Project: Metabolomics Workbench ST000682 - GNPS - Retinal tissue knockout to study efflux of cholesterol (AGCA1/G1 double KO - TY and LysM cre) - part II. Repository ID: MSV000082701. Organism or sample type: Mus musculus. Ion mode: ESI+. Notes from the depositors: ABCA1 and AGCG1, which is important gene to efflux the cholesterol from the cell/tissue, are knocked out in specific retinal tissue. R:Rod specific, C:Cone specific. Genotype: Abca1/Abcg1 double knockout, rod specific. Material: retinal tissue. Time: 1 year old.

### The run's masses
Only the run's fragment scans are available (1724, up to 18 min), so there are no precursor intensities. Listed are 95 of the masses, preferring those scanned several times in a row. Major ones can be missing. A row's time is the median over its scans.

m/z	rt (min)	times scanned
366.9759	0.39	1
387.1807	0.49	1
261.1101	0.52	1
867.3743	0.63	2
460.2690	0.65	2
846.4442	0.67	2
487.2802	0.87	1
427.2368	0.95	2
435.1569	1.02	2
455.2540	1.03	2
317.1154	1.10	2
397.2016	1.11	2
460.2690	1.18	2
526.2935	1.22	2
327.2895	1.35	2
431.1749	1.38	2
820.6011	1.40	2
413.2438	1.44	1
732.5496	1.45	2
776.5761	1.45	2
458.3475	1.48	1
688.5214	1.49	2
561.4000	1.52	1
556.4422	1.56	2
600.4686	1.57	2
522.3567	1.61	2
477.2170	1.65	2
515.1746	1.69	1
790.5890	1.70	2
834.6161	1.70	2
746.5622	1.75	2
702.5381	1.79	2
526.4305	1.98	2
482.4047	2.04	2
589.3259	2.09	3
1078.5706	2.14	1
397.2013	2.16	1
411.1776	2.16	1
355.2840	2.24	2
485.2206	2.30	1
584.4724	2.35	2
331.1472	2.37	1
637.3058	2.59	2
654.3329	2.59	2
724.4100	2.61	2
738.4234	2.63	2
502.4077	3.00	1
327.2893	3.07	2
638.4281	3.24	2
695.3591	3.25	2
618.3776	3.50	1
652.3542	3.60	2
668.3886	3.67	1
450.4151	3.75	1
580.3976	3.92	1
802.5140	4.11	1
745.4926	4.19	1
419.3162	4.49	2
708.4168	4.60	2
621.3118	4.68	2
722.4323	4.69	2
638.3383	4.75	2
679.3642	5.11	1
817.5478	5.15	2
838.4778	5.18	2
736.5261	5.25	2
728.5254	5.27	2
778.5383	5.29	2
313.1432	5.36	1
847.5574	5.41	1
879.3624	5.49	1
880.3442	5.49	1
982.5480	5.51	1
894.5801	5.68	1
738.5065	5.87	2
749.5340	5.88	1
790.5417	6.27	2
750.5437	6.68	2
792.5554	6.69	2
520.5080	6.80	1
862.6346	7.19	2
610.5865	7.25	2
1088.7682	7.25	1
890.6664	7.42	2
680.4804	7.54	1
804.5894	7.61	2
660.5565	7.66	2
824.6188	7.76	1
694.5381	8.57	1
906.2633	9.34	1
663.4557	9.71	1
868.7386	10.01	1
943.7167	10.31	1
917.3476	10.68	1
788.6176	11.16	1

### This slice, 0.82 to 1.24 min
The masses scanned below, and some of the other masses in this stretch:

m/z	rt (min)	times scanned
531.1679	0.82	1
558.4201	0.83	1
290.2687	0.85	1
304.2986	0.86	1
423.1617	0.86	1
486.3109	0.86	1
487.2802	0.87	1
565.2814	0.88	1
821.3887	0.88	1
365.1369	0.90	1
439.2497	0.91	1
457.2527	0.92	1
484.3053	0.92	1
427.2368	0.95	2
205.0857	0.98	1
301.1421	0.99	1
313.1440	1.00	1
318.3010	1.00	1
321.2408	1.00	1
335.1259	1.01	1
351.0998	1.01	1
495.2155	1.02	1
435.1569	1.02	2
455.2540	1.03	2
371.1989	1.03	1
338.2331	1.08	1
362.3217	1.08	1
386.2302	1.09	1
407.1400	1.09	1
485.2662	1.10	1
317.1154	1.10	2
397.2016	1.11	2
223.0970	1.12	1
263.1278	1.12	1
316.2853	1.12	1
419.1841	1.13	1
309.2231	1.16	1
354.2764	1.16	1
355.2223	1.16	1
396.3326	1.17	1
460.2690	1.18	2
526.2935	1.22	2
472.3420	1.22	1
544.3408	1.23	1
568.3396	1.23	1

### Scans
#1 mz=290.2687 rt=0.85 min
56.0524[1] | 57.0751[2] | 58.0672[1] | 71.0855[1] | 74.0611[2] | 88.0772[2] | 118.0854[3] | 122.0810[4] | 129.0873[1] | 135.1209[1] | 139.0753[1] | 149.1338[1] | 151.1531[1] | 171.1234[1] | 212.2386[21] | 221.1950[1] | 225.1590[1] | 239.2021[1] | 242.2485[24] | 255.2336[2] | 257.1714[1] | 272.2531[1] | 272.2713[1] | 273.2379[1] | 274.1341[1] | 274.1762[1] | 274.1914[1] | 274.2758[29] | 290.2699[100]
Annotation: Composition C16H36NO3+; not identified further.
Chance of each structure for C16H36NO3 [M]+: dodecyl-hydroxy-bis(2-hydroxyethyl)azanium, CCCCCCCCCCCC[N+](O)(CCO)CCO: 20%; not listed: 80%
Assigned peaks: 290.2699: C16H36NO3+ (precursor); 255.2336: C16H31O2+ (loss of H2O + NH3); 242.2485: C15H32NO+ (loss of CH4O2); 212.2386: C14H30N+ (loss of C2H6O3); 122.0810: C4H12NO3+; 118.0854: C5H12NO2+; 74.0611: C3H8NO+

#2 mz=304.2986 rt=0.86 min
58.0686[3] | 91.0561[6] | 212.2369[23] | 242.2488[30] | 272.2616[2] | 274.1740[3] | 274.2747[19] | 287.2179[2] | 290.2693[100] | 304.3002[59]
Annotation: Tentative composition C21H38N+. A better scan would help confirm this. Some main peaks are unassigned, so the spectrum may be mixed.

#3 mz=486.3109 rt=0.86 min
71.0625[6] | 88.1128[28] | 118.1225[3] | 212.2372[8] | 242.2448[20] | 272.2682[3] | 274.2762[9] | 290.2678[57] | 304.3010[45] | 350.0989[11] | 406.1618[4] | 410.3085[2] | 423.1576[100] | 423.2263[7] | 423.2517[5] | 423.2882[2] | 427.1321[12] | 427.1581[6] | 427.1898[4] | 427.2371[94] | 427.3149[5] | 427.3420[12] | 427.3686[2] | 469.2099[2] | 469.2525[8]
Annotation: Neutral losses: C3H9N to 427.2371. Low-mass fragments fit 88.1128 C5H14N+.

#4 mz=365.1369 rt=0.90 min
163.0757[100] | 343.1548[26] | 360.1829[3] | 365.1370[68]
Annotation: Tentatively Di(propylene glycol) dibenzoate, CC(COCC(C)OC(=O)c1ccccc1)OC(=O)c1ccccc1 or a related isomer (C20H22O5, [M+Na]+). This ion alone may not settle the call.
Assigned peaks: 365.1370: C20H22NaO5+ (precursor); 163.0757: C10H11O2+

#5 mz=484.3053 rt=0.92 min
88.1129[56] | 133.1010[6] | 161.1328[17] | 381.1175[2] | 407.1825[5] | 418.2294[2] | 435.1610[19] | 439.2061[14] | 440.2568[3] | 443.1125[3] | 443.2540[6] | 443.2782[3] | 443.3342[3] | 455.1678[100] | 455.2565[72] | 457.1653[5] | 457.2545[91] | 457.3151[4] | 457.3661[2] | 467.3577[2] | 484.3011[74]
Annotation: Low-mass fragments fit 161.1328 C12H17+, 133.1010 C10H13+, 88.1129 C5H14N+.

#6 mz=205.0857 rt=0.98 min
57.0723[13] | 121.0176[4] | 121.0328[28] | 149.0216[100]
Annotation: Composition C12H13O3+; not identified further. Some main peaks are unassigned, so the spectrum may be mixed.

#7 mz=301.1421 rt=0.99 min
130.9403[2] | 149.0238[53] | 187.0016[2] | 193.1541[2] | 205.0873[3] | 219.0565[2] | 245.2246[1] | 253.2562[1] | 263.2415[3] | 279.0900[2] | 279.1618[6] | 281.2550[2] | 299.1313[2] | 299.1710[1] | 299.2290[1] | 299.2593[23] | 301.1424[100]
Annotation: Tentative composition C16H22NaO4+.
Assigned peaks: 301.1424: C16H22NaO4+ (precursor); 205.0873: C12H13O3+ (loss of C4H9NaO); 149.0238: C8H5O3+

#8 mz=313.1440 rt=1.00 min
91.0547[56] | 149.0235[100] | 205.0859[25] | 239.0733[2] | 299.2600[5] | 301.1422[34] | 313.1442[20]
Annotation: [M+H]+ of C19H20O4; probably Benzyl butyl phthalate, CCCCOC(=O)c1ccccc1C(=O)OCc1ccccc1 or a near isomer. Likely class: Benzene and substituted derivatives.
Chance of each structure for C19H20O4 [M+H]+: Benzyl butyl phthalate, CCCCOC(=O)c1ccccc1C(=O)OCc1ccccc1: 44%; not listed: 56%
Assigned peaks: 313.1442: C19H21O4+ (precursor); 205.0859: C12H13O3+; 149.0235: C8H5O3+; 91.0547: C7H7+

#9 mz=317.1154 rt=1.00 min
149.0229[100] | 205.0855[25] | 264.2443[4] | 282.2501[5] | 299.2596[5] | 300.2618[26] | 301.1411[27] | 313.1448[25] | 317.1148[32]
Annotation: Tentatively Dibutyl phthalate, CCCCOC(=O)c1ccccc1C(=O)OCCCC or a related isomer (C16H22O4, [M+K]+). Likely class: Benzene and substituted derivatives.
Assigned peaks: 317.1148: C16H22KO4+ (precursor); 205.0855: C12H13O3+; 149.0229: C8H5O3+

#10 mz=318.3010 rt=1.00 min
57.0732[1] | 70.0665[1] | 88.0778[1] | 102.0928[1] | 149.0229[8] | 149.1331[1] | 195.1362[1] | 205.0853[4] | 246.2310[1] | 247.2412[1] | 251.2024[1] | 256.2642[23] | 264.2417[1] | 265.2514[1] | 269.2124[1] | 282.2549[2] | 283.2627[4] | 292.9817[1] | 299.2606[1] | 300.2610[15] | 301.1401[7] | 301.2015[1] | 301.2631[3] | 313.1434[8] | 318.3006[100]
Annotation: Composition C18H40NO3+; not identified further.

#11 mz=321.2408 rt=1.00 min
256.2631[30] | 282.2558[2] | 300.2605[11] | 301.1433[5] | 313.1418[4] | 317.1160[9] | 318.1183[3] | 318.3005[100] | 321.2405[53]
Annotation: Tentative composition C18H34NaO3+. This ion alone may not settle the call. Some main peaks are unassigned, so the spectrum may be mixed.

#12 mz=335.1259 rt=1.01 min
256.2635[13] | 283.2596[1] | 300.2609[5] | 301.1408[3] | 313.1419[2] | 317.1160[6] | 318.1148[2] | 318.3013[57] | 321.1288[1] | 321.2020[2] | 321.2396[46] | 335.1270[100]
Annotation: Appears at about the same time as scan 8, and the two masses fit one molecule, C19H20O4, as [M+H]+ there and [M+Na]+ here. That would make the ion C19H20NaO4+.

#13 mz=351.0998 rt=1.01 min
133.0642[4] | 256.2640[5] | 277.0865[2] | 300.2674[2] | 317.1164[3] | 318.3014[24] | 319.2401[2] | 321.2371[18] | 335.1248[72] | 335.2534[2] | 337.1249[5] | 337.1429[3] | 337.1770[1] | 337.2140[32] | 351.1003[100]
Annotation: Comes out with scan 8, and the two masses fit one molecule, C19H20O4, as [M+H]+ there and [M+K]+ here. So this ion is probably C19H20KO4+.

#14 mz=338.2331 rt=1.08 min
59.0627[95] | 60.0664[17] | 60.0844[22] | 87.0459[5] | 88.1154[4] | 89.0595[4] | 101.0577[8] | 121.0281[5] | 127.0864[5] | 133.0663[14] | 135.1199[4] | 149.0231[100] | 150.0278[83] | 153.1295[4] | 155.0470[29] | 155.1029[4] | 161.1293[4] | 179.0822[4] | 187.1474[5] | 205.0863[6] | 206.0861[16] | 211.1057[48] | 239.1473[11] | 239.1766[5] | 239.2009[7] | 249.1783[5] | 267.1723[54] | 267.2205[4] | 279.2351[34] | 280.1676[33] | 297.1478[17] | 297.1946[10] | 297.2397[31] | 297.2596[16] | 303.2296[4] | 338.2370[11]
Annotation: Tentative composition C19H32NO4+. Some main peaks are unassigned, so the spectrum may be mixed.

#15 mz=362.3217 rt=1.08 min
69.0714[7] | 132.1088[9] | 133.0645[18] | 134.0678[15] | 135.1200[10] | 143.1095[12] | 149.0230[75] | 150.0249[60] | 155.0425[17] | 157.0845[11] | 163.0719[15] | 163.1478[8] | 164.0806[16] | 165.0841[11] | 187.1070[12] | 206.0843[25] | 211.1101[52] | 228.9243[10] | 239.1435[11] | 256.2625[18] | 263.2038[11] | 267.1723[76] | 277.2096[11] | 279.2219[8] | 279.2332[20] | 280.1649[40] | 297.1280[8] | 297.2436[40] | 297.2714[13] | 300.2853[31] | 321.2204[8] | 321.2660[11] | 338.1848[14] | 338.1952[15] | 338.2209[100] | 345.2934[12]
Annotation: Neutral losses: NH3 to 345.2934.

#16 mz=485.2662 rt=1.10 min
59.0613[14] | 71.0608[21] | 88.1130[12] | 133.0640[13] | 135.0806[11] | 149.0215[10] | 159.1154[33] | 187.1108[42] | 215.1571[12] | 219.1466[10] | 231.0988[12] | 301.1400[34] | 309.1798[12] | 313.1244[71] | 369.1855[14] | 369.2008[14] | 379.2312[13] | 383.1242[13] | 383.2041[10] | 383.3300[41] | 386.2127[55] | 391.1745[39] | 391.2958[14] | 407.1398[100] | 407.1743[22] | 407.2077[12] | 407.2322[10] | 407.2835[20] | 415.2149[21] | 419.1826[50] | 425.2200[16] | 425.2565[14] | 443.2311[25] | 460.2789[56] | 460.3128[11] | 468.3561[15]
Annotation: Low-mass fragments fit 88.1130 C5H14N+, 71.0608 C3H7N2+, 59.0613 C2H7N2+.

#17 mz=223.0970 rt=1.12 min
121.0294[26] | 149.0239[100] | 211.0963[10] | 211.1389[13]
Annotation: Tentatively Diethyl phthalate, CCOC(=O)c1ccccc1C(=O)OCC or a related isomer (C12H14O4, [M+H]+). Likely class: Benzene and substituted derivatives.
Chance of each structure for C12H14O4 [M+H]+: Diethyl phthalate, CCOC(=O)c1ccccc1C(=O)OCC: 41%; Monobutyl phthalate, CCCCOC(=O)c1ccccc1C(=O)O: 11%; not listed: 48%
Assigned peaks: 149.0239: C8H5O3+ (loss of C4H10O); 121.0294: C7H5O2+

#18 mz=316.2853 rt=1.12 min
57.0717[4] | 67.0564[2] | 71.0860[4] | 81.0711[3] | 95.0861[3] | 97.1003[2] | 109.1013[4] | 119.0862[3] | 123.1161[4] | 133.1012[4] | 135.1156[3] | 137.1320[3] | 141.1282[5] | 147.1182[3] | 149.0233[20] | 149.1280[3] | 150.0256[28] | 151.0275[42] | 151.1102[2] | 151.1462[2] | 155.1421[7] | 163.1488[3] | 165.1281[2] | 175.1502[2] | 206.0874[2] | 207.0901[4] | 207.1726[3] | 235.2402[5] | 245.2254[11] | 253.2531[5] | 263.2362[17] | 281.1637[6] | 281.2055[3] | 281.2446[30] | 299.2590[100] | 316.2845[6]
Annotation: Ion C18H38NO3+, likely [M+NH4]+ of C18H34O3; structure open.
Chance of each structure for C18H34O3 [M+NH4]+: 10-Oxooctadecanoic acid, CCCCCCCCC(=O)CCCCCCCCC(=O)O: 11%; FA 18:1+1O, CCCCCCCCC1OC1CCCCCCCC(=O)O: 11%; 9-Oxooctadecanoic acid, CCCCCCCCCC(=O)CCCCCCCC(=O)O: 10%; 12-Oxooctadecanoic acid, CCCCCCC(=O)CCCCCCCCCCC(=O)O: 4%; 11-Oxooctadecanoic acid, CCCCCCCC(=O)CCCCCCCCCC(=O)O: 4%; not listed: 60%
Assigned peaks: 316.2845: C18H38NO3+ (precursor); 299.2590: C18H35O3+ (loss of NH3); 263.2362: C18H31O+ (loss of 2 H2O + NH3); 253.2531: C17H33O+ (loss of CH5NO2); 245.2254: C18H29+; 155.1421: C10H19O+; 141.1282: C9H17O+; 133.1012: C10H13+; 123.1161: C9H15+

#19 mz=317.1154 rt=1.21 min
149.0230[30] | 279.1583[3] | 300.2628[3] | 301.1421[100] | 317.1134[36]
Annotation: Composition C16H22KO4+; not identified further. A better scan would help confirm this. Some main peaks are unassigned, so the spectrum may be mixed.

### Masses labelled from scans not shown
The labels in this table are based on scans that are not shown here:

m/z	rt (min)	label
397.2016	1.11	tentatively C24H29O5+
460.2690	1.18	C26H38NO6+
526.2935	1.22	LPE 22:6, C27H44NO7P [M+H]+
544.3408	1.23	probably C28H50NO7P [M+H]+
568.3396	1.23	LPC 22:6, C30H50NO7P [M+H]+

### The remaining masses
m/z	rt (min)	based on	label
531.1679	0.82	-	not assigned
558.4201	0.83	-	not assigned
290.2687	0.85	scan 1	C16H36NO3+
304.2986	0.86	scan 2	tentatively C21H38N+ (the spectrum may be mixed)
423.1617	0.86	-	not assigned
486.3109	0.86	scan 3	not assigned
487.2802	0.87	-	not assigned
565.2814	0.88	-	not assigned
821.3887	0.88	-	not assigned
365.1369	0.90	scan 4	tentatively Di(propylene glycol) dibenzoate or an isomer, C20H22O5 [M+Na]+, usually a lab contaminant
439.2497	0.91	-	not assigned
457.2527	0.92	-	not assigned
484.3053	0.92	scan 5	not assigned
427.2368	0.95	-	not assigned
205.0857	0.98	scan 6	probably C12H13O3+ (the spectrum may be mixed)
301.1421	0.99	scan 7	tentatively C16H22NaO4+
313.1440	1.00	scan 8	likely Benzyl butyl phthalate or an isomer, C19H20O4 [M+H]+, usually a lab contaminant
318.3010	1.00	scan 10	probably C18H40NO3+
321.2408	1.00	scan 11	tentatively C18H34NaO3+ (the spectrum may be mixed)
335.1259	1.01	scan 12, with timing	probably [M+Na]+ of the molecule that gives 313.1440 (likely Benzyl butyl phthalate or an isomer), usually a lab contaminant
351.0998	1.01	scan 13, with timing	probably [M+K]+ of the molecule that gives 313.1440 (likely Benzyl butyl phthalate or an isomer), usually a lab contaminant
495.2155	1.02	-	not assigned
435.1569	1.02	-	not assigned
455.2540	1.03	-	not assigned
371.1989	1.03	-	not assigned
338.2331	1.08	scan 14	tentatively C19H32NO4+ (the spectrum may be mixed)
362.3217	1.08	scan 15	not assigned
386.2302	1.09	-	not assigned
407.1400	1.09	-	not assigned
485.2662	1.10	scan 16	not assigned
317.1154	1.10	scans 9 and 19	tentatively Dibutyl phthalate or an isomer, C16H22O4 [M+K]+, usually a lab contaminant
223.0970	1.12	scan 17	tentatively Diethyl phthalate or an isomer, C12H14O4 [M+H]+, usually a lab contaminant
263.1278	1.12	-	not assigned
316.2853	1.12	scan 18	probably C18H34O3 [M+NH4]+
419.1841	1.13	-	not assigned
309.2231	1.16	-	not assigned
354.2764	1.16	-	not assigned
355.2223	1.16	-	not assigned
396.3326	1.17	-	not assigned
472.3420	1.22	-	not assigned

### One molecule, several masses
- At 1.00 min, 3 masses probably come from one molecule, likely Benzyl butyl phthalate or an isomer (C19H20O4), usually a lab contaminant: 313.1440 [M+H]+, 335.1259 [M+Na]+ and 351.0998 [M+K]+.